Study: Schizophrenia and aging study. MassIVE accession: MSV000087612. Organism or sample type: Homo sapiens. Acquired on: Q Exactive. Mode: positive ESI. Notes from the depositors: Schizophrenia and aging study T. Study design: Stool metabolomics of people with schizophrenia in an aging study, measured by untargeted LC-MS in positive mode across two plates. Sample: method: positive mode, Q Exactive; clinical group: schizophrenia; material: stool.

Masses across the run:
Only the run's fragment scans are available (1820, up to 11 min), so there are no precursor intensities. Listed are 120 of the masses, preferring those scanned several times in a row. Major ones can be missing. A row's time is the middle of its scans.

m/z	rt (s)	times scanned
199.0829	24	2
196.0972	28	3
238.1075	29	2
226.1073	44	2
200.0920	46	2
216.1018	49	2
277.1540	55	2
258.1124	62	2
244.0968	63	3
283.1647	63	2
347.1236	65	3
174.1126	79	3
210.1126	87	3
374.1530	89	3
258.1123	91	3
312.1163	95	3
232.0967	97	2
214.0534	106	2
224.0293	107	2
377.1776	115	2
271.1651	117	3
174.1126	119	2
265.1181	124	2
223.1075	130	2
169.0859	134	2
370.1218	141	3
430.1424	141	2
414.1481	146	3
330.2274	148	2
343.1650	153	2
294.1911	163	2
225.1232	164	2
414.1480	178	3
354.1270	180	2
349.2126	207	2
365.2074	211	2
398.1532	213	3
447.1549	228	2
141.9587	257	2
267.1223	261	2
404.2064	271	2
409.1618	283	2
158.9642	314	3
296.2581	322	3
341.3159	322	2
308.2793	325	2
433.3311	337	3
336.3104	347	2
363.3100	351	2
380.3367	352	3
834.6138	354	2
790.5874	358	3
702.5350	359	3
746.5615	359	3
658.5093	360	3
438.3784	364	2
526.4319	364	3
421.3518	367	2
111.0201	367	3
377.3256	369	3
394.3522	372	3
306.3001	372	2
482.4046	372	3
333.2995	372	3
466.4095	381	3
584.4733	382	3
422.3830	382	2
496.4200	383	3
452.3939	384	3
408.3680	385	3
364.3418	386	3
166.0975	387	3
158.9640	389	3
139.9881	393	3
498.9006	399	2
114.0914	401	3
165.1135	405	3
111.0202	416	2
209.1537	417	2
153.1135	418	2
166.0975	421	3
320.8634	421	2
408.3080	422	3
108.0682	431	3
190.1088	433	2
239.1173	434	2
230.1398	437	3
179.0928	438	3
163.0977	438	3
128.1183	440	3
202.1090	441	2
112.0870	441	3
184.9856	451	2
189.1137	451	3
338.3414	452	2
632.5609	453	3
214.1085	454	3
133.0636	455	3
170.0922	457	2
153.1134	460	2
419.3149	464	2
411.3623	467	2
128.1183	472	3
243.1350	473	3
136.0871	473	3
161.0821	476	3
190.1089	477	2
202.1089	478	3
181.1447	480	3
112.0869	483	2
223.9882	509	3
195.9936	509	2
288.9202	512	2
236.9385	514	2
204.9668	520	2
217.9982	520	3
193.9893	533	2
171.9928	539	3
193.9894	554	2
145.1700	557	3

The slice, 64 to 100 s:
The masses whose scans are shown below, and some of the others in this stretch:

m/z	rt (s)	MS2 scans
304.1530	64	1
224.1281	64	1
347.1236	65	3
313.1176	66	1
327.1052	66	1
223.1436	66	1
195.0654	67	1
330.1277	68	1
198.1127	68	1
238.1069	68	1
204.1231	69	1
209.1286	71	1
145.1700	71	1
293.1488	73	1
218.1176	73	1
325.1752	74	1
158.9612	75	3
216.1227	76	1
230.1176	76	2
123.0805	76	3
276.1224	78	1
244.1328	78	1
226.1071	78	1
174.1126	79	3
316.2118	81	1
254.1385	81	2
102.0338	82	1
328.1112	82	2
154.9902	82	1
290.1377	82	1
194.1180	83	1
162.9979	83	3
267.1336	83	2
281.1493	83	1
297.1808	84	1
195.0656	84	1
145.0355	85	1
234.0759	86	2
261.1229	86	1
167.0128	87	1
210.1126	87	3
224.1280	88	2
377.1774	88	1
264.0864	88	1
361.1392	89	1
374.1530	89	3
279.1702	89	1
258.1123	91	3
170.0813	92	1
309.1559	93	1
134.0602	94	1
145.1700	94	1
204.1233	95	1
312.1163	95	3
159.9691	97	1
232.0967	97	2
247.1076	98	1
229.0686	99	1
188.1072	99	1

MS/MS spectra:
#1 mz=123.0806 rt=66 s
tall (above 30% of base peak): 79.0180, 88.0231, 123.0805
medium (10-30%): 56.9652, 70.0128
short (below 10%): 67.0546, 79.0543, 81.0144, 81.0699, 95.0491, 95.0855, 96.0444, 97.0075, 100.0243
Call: Ion C8H11O+, likely [M+H]+ of C8H10O; structure open. (p = 0.98).
Peak assignments: 123.0805 = C8H11O+ (precursor); 95.0855 = C7H11+ (CO lost); 95.0491 = C6H7O+ (C2H4 lost); 79.0180 = C5H3O+ (C3H8 lost)

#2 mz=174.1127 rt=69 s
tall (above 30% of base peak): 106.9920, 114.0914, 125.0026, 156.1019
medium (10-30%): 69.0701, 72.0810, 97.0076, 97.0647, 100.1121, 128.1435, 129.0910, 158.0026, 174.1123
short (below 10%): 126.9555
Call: The ion is C8H16NO3+. (p = 0.95).
Peak assignments: 174.1123 = C8H16NO3+ (precursor); 156.1019 = C8H14NO2+ (H2O lost); 129.0910 = C7H13O2+ (CH3NO lost); 114.0914 = C6H12NO+ (C2H4O2 lost); 100.1121 = C6H14N+ (C2H2O3 lost); 97.0647 = C6H9O+ (C2H7NO2 lost); 72.0810 = C4H10N+; 69.0701 = C5H9+

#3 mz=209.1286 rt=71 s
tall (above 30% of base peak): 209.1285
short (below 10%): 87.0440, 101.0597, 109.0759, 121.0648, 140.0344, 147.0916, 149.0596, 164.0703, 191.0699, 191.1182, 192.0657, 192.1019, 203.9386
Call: The ion is C11H17N2O2+. (p = 0.91).
Peak assignments: 209.1285 = C11H17N2O2+ (precursor); 192.1019 = C11H14NO2+ (NH3 lost); 191.1182 = C11H15N2O+ (H2O lost); 164.0703 = C9H10NO2+ (C2H7N lost); 149.0596 = C9H9O2+ (C2H8N2 lost); 147.0916 = C9H11N2+ (C2H6O2 lost); 121.0648 = C8H9O+ (C3H8N2O lost); 109.0759 = C6H9N2+; 101.0597 = C5H9O2+; 87.0440 = C4H7O2+

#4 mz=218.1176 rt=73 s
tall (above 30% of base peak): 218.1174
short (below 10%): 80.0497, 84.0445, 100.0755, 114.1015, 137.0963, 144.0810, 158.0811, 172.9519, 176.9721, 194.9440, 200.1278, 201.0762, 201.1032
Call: Tentative composition C13H16NO2+.

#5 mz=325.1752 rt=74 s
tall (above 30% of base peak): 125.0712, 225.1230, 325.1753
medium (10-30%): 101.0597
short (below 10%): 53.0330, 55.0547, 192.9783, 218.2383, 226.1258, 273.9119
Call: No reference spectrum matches. Ranked ion formulas (unconfirmed): C16H25N2O5+ 0.57. Top candidate: [M+H]+ of C16H24N2O5. If C16H25N2O5+: peaks explained: 225.1230 C11H17N2O3+, 125.0712 C6H9N2O+, 101.0597 C5H9O2+, 55.0547 C4H7+.

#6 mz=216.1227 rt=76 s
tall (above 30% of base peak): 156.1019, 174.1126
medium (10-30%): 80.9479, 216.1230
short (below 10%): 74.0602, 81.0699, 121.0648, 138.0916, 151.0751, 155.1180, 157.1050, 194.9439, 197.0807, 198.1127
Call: The ion is C10H18NO4+. (p = 1.00).
Peak assignments: 216.1230 = C10H18NO4+ (precursor); 198.1127 = C10H16NO3+ (H2O lost); 174.1126 = C8H16NO3+ (C2H2O lost); 156.1019 = C8H14NO2+ (C2H4O2 lost); 151.0751 = C9H11O2+; 138.0916 = C8H12NO+ (C2H6O3 lost); 121.0648 = C8H9O+; 81.0699 = C6H9+; 74.0602 = C3H8NO+

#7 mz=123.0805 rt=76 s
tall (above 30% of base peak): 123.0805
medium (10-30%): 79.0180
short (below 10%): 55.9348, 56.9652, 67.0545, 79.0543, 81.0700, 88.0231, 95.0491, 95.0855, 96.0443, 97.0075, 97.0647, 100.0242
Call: Ion C8H11O+, likely [M+H]+ of C8H10O; structure open. (p = 0.93).
Peak assignments: 123.0805 = C8H11O+ (precursor); 97.0647 = C6H9O+ (C2H2 lost); 95.0855 = C7H11+ (CO lost); 95.0491 = C6H7O+ (C2H4 lost); 81.0700 = C6H9+ (C2H2O lost); 79.0543 = C6H7+ (C2H4O lost); 79.0180 = C5H3O+ (C3H8 lost); 67.0545 = C5H7+ (C3H4O lost)

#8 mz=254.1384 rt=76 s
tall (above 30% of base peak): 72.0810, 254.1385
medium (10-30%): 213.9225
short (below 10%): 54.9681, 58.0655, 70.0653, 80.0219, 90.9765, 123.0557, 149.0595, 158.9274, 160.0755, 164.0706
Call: The ion is C13H20NO4+. (p = 0.90).
Peak assignments: 254.1385 = C13H20NO4+ (precursor); 164.0706 = C9H10NO2+ (C4H10O2 lost); 160.0755 = C10H10NO+; 149.0595 = C9H9O2+; 72.0810 = C4H10N+; 70.0653 = C4H8N+; 58.0655 = C3H8N+
Chance of each structure for C13H19NO4 [M+H]+: 4-[2-(dimethylamino)ethoxy]-3,5-dimethoxybenzaldehyde, COc1cc(C=O)cc(OC)c1OCCN(C)C 0.10; something else 0.90

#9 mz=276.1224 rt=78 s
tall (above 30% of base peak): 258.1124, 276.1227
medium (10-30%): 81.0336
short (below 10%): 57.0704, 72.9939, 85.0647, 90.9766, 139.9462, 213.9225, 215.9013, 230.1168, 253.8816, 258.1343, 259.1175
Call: Tentative composition C15H18NO4+. (p = 0.78).
Peak assignments: 276.1227 = C15H18NO4+ (precursor); 258.1124 = C15H16NO3+ (H2O lost); 230.1168 = C14H16NO2+ (CH2O2 lost); 85.0647 = C5H9O+; 81.0336 = C5H5O+; 57.0704 = C4H9+

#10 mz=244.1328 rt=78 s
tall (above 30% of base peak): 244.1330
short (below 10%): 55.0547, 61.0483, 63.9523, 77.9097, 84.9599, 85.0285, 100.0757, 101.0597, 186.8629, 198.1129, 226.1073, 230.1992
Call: Tentative composition C15H18NO2+.

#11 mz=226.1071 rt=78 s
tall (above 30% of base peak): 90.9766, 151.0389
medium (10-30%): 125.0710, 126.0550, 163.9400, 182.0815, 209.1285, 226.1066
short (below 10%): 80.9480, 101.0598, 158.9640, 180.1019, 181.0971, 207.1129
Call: Tentative composition C11H16NO4+. Some main peaks are unassigned, so the spectrum may be mixed.

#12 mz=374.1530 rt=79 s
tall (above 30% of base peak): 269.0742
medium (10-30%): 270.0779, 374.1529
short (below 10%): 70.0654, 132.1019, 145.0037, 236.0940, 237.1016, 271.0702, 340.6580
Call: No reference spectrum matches. Ranked ion formulas (unconfirmed): C19H24N3O3S+ 0.45. By mass alone: 132.1019 C6H14NO2+.

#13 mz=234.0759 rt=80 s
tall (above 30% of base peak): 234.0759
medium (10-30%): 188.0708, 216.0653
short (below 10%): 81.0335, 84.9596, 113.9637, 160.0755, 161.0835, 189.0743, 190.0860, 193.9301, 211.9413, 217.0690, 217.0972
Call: The ion is C12H12NO4+. (p = 0.98).
Peak assignments: 234.0759 = C12H12NO4+ (precursor); 216.0653 = C12H10NO3+ (H2O lost); 190.0860 = C11H12NO2+ (CO2 lost); 188.0708 = C11H10NO2+ (CH2O2 lost); 161.0835 = C10H11NO+•; 160.0755 = C10H10NO+ (C2H2O3 lost); 81.0335 = C5H5O+

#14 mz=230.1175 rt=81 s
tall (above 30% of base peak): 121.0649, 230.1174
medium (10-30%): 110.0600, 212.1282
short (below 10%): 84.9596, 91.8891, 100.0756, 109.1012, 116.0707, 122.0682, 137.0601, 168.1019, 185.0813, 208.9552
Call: Tentative composition C14H16NO2+. (p = 0.80).
Peak assignments: 230.1174 = C14H16NO2+ (precursor); 137.0601 = C8H9O2+ (C6H7N lost); 121.0649 = C8H9O+; 116.0707 = C5H10NO2+; 110.0600 = C6H8NO+; 109.1012 = C8H13+; 100.0756 = C5H10NO+

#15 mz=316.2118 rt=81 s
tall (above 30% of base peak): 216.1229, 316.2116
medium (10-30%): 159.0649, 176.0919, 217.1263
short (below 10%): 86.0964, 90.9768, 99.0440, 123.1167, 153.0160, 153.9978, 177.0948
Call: [M+H]+ of C16H29NO5; best candidate, uncertain: COC(=O)CCC(=O)OCCN1C(C)(C)CC(O)CC1(C)C. (p = 0.62).
Peak assignments: 316.2116 = C16H30NO5+ (precursor); 216.1229 = C10H18NO4+; 176.0919 = C7H14NO4+; 159.0649 = C7H11O4+; 123.1167 = C9H15+; 99.0440 = C5H7O2+; 86.0964 = C5H12N+
Chance of each structure for C16H29NO5 [M+H]+: COC(=O)CCC(=O)OCCN1C(C)(C)CC(O)CC1(C)C 0.62; C=C(CC(=O)OC)OOCCN1C(C)(C)CC(O)CC1(C)C 0.06; COC(=O)CCC(=O)OCCN1C(C)(C)CCC(O)C1(C)C 0.03; something else 0.29

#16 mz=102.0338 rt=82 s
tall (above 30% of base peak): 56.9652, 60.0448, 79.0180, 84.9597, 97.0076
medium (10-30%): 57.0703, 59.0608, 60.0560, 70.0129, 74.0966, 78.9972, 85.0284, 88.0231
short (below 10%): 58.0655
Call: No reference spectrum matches. Formula: undetermined.

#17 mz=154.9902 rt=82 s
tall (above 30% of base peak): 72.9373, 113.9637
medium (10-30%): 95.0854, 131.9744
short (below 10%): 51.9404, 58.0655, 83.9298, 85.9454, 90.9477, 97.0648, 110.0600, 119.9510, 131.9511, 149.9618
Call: Reads as inorganic or metal-containing ion. (p = 0.80)

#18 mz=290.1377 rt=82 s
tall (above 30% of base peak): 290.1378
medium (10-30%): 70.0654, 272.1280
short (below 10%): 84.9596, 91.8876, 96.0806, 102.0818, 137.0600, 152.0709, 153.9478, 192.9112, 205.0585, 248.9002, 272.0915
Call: Tentative composition C16H20NO4+. A better scan would help confirm this. (p = 0.77).
Peak assignments: 290.1378 = C16H20NO4+ (precursor); 272.1280 = C16H18NO3+ (H2O lost); 152.0709 = C8H10NO2+; 137.0600 = C8H9O2+; 96.0806 = C6H10N+; 70.0654 = C4H8N+

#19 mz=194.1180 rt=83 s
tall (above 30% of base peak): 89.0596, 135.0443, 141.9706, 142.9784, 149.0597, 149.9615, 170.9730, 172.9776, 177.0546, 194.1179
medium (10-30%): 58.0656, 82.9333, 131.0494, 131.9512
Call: Tentative composition C11H16NO2+. A better scan would help confirm this. Some main peaks are unassigned, so the spectrum may be mixed.

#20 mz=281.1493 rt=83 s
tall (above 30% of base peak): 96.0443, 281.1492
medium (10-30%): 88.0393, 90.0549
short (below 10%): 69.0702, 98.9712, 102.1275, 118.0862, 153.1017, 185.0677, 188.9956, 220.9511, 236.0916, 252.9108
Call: Likely Val-Tyr, CC(C)C(N)C(=O)NC(Cc1ccc(O)cc1)C(=O)O or a close isomer (C14H20N2O4, [M+H]+). A better scan would help confirm this. (p = 0.79).
Peak assignments: 281.1492 = C14H21N2O4+ (precursor); 236.0916 = C12H14NO4+ (C2H7N lost); 185.0677 = C8H11NO4+•; 153.1017 = C8H13N2O+; 118.0862 = C5H12NO2+; 102.1275 = C6H16N+; 96.0443 = C5H6NO+; 90.0549 = C3H8NO2+; 88.0393 = C3H6NO2+; 69.0702 = C5H9+

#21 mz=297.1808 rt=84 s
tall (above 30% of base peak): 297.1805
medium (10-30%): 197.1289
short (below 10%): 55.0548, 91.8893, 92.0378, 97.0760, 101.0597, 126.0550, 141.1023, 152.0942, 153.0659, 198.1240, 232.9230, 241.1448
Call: The ion is C15H25N2O4+. A better scan would help confirm this. (p = 0.93).
Peak assignments: 297.1805 = C15H25N2O4+ (precursor); 197.1289 = C10H17N2O2+; 153.0659 = C7H9N2O2+; 152.0942 = C8H12N2O+•; 141.1023 = C7H13N2O+; 126.0550 = C6H8NO2+; 101.0597 = C5H9O2+; 97.0760 = C5H9N2+; 92.0378 = C5H4N2+•; 55.0548 = C4H7+

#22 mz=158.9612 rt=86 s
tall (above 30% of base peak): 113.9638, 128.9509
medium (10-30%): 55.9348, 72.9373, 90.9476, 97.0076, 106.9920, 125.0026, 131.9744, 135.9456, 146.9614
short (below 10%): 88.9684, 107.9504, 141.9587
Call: Reads as inorganic or metal-containing ion. (p = 0.80)

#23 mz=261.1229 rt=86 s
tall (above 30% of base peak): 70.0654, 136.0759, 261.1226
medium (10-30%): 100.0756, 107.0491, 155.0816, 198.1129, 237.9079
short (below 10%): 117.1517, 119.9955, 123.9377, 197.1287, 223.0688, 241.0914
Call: [M+H]+ of C14H16N2O3: cyclo(tyrosyl-prolyl), O=C1NC(Cc2ccc(O)cc2)C(=O)N2CCCC12, or an isomer much like it. A better scan would help confirm this. (p = 0.92).
Peak assignments: 261.1226 = C14H17N2O3+ (precursor); 155.0816 = C7H11N2O2+; 136.0759 = C8H10NO+; 107.0491 = C7H7O+; 100.0756 = C5H10NO+; 70.0654 = C4H8N+

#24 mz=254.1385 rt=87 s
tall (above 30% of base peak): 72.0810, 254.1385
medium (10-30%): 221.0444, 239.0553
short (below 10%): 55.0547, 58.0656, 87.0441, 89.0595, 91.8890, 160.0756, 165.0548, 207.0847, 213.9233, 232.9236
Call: Tentative composition C13H20NO4+. (p = 0.60).
Peak assignments: 254.1385 = C13H20NO4+ (precursor); 165.0548 = C9H9O3+ (C4H11NO lost); 160.0756 = C10H10NO+; 89.0595 = C4H9O2+; 87.0441 = C4H7O2+; 72.0810 = C4H10N+; 58.0656 = C3H8N+; 55.0547 = C4H7+

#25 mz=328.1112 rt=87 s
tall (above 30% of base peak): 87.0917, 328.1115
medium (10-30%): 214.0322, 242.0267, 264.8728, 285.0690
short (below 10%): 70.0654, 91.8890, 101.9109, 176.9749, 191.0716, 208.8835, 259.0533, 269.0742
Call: Tentative composition C17H18N3O2S+. (p = 0.68).
Peak assignments: 328.1115 = C17H18N3O2S+ (precursor); 285.0690 = C15H13N2O2S+ (C2H5N lost); 269.0742 = C15H13N2OS+ (C2H5NO lost); 259.0533 = C13H11N2O2S+ (C4H7N lost); 242.0267 = C13H8NO2S+ (C4H10N2 lost); 214.0322 = C12H8NOS+; 87.0917 = C4H11N2+; 70.0654 = C4H8N+
Chance of each structure for C17H17N3O2S [M+H]+: Oc1cc2c(cc1O)Sc1ccccc1C(N1CCNCC1)=N2 (in silico) 0.09; Oc1ccc2c(c1)Sc1cccc(O)c1C(N1CCNCC1)=N2 (in silico) 0.04; something else 0.87

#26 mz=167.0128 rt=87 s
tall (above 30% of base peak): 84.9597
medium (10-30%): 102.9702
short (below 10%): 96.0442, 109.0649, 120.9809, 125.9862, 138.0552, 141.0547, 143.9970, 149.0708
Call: Reads as inorganic or metal-containing ion. (p = 0.80)

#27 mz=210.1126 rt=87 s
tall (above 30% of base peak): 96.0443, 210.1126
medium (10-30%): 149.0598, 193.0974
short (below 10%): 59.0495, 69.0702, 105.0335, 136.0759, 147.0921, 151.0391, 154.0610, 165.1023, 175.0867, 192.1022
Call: Tentative composition C11H16NO3+. (p = 0.68).
Peak assignments: 210.1126 = C11H16NO3+ (precursor); 192.1022 = C11H14NO2+ (H2O lost); 151.0391 = C8H7O3+ (C3H9N lost); 149.0598 = C9H9O2+ (C2H7NO lost); 136.0759 = C8H10NO+ (C3H6O2 lost); 105.0335 = C7H5O+; 96.0443 = C5H6NO+; 69.0702 = C5H9+; 59.0495 = C3H7O+
Chance of each structure for C11H15NO3 [M+H]+: 6-(4-oxo-1-pyridinyl)hexanoic acid, O=C(O)CCCCCn1ccc(=O)cc1 0.10; 2-(3-hydroxypyridin-1-ium-1-yl)-4-methylpentanoate, CC(C)CC(C(=O)[O-])[n+]1cccc(O)c1 0.09; something else 0.81

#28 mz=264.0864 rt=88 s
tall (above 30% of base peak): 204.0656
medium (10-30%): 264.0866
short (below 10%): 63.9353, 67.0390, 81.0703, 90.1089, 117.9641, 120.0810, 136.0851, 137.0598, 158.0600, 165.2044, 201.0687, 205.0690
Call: Ion C13H14NO5+, likely [M+H]+ of C13H13NO5; structure open. (p = 0.70).
Peak assignments: 264.0866 = C13H14NO5+ (precursor); 204.0656 = C11H10NO3+ (C2H4O2 lost); 137.0598 = C8H9O2+; 120.0810 = C8H10N+

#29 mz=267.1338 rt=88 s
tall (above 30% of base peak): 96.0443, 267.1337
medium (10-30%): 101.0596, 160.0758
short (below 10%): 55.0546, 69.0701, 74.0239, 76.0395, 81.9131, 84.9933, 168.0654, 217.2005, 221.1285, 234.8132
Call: Ion C13H19N2O4+, likely [M+H]+ of C13H18N2O4; structure open. (p = 0.94).
Peak assignments: 267.1337 = C13H19N2O4+ (precursor); 221.1285 = C12H17N2O2+ (CH2O2 lost); 168.0654 = C8H10NO3+ (C5H9NO lost); 160.0758 = C10H10NO+; 101.0596 = C5H9O2+; 96.0443 = C5H6NO+; 76.0395 = C2H6NO2+; 74.0239 = C2H4NO2+; 69.0701 = C5H9+; 55.0546 = C4H7+

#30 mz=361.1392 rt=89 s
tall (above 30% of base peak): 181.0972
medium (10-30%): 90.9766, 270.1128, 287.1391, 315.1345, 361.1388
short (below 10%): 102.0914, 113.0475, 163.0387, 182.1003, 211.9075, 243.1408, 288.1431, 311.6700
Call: Ion C18H21N2O6+, likely [M+H]+ of C18H20N2O6; structure open. (p = 0.90).
Peak assignments: 361.1388 = C18H21N2O6+ (precursor); 315.1345 = C17H19N2O4+ (CH2O2 lost); 287.1391 = C16H19N2O3+ (C2H2O3 lost); 270.1128 = C16H16NO3+ (C2H5NO3 lost); 181.0972 = C9H13N2O2+; 163.0387 = C9H7O3+; 102.0914 = C5H12NO+

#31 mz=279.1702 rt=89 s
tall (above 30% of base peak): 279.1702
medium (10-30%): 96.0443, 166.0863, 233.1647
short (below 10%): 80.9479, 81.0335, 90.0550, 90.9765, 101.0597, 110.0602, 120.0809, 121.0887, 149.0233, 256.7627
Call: Ion C15H23N2O3+, likely [M+H]+ of C15H22N2O3; structure open. (p = 0.80).
Peak assignments: 279.1702 = C15H23N2O3+ (precursor); 233.1647 = C14H21N2O+ (CH2O2 lost); 166.0863 = C9H12NO2+; 149.0233 = C8H5O3+; 121.0887 = C8H11N+•; 120.0809 = C8H10N+; 110.0602 = C6H8NO+; 101.0597 = C5H9O2+; 96.0443 = C5H6NO+; 90.0550 = C3H8NO2+; 81.0335 = C5H5O+

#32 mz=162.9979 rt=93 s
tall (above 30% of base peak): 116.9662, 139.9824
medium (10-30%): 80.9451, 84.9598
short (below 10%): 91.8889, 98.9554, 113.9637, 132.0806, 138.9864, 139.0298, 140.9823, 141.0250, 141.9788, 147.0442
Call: Reads as inorganic or metal-containing ion. (p = 0.80)

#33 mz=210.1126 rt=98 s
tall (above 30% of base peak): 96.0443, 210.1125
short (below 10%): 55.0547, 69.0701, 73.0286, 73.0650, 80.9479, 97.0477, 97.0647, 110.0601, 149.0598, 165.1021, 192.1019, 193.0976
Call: Tentative composition C11H16NO3+. (p = 0.58).
Peak assignments: 210.1125 = C11H16NO3+ (precursor); 149.0598 = C9H9O2+ (C2H7NO lost); 96.0443 = C5H6NO+; 73.0650 = C4H9O+; 73.0286 = C3H5O2+; 69.0701 = C5H9+

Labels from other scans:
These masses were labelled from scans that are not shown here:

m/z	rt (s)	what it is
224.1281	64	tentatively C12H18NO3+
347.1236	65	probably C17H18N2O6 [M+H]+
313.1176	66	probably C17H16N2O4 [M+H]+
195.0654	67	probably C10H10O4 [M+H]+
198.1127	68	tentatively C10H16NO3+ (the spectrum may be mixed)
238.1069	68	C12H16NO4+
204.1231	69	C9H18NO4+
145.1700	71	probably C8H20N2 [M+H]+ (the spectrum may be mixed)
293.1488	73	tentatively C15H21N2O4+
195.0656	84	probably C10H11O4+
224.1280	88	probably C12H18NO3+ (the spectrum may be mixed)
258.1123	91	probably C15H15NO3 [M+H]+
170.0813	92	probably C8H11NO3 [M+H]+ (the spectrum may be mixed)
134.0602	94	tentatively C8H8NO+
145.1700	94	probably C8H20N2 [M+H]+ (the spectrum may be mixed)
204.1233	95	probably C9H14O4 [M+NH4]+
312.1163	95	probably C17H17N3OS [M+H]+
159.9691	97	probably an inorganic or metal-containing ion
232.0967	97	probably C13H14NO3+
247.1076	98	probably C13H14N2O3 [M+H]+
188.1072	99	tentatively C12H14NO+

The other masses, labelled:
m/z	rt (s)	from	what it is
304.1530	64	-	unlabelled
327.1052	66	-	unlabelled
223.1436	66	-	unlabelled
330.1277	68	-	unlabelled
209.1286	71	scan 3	C11H17N2O2+
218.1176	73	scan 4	tentatively C13H16NO2+
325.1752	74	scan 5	unlabelled
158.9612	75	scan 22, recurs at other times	probably an inorganic or metal-containing ion (perhaps background, or a peak's tail)
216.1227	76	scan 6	C10H18NO4+
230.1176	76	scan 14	tentatively C14H16NO2+
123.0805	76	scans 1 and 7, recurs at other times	probably C8H10O [M+H]+ (perhaps background, or a peak's tail)
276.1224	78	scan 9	tentatively C15H18NO4+
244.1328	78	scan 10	tentatively C15H18NO2+
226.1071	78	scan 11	tentatively C11H16NO4+ (the spectrum may be mixed)
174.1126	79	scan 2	C8H16NO3+
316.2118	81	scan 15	tentatively COC(=O)CCC(=O)OCCN1C(C)(C)CC(O)CC1(C)C, C16H29NO5 [M+H]+, usually a lab contaminant
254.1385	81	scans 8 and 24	C13H20NO4+
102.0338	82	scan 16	unlabelled
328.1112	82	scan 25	tentatively C17H18N3O2S+
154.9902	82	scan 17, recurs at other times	probably an inorganic or metal-containing ion (perhaps background, or a peak's tail)
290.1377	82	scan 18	tentatively C16H20NO4+
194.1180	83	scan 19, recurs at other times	tentatively C11H16NO2+ (the spectrum may be mixed) (perhaps background, or a peak's tail)
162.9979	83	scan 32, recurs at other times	probably an inorganic or metal-containing ion (perhaps background, or a peak's tail)
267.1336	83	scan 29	probably C13H18N2O4 [M+H]+
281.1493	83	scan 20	likely Val-Tyr or an isomer, C14H20N2O4 [M+H]+
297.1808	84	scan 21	probably C15H25N2O4+
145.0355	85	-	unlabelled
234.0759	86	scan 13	C12H12NO4+
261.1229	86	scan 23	likely cyclo(tyrosyl-prolyl) or an isomer, C14H16N2O3 [M+H]+
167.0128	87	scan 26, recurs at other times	probably an inorganic or metal-containing ion (perhaps background, or a peak's tail)
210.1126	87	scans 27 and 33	tentatively C11H16NO3+
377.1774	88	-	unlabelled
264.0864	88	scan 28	probably C13H13NO5 [M+H]+
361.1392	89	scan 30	probably C18H20N2O6 [M+H]+
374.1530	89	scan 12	unlabelled
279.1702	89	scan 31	probably C15H22N2O3 [M+H]+
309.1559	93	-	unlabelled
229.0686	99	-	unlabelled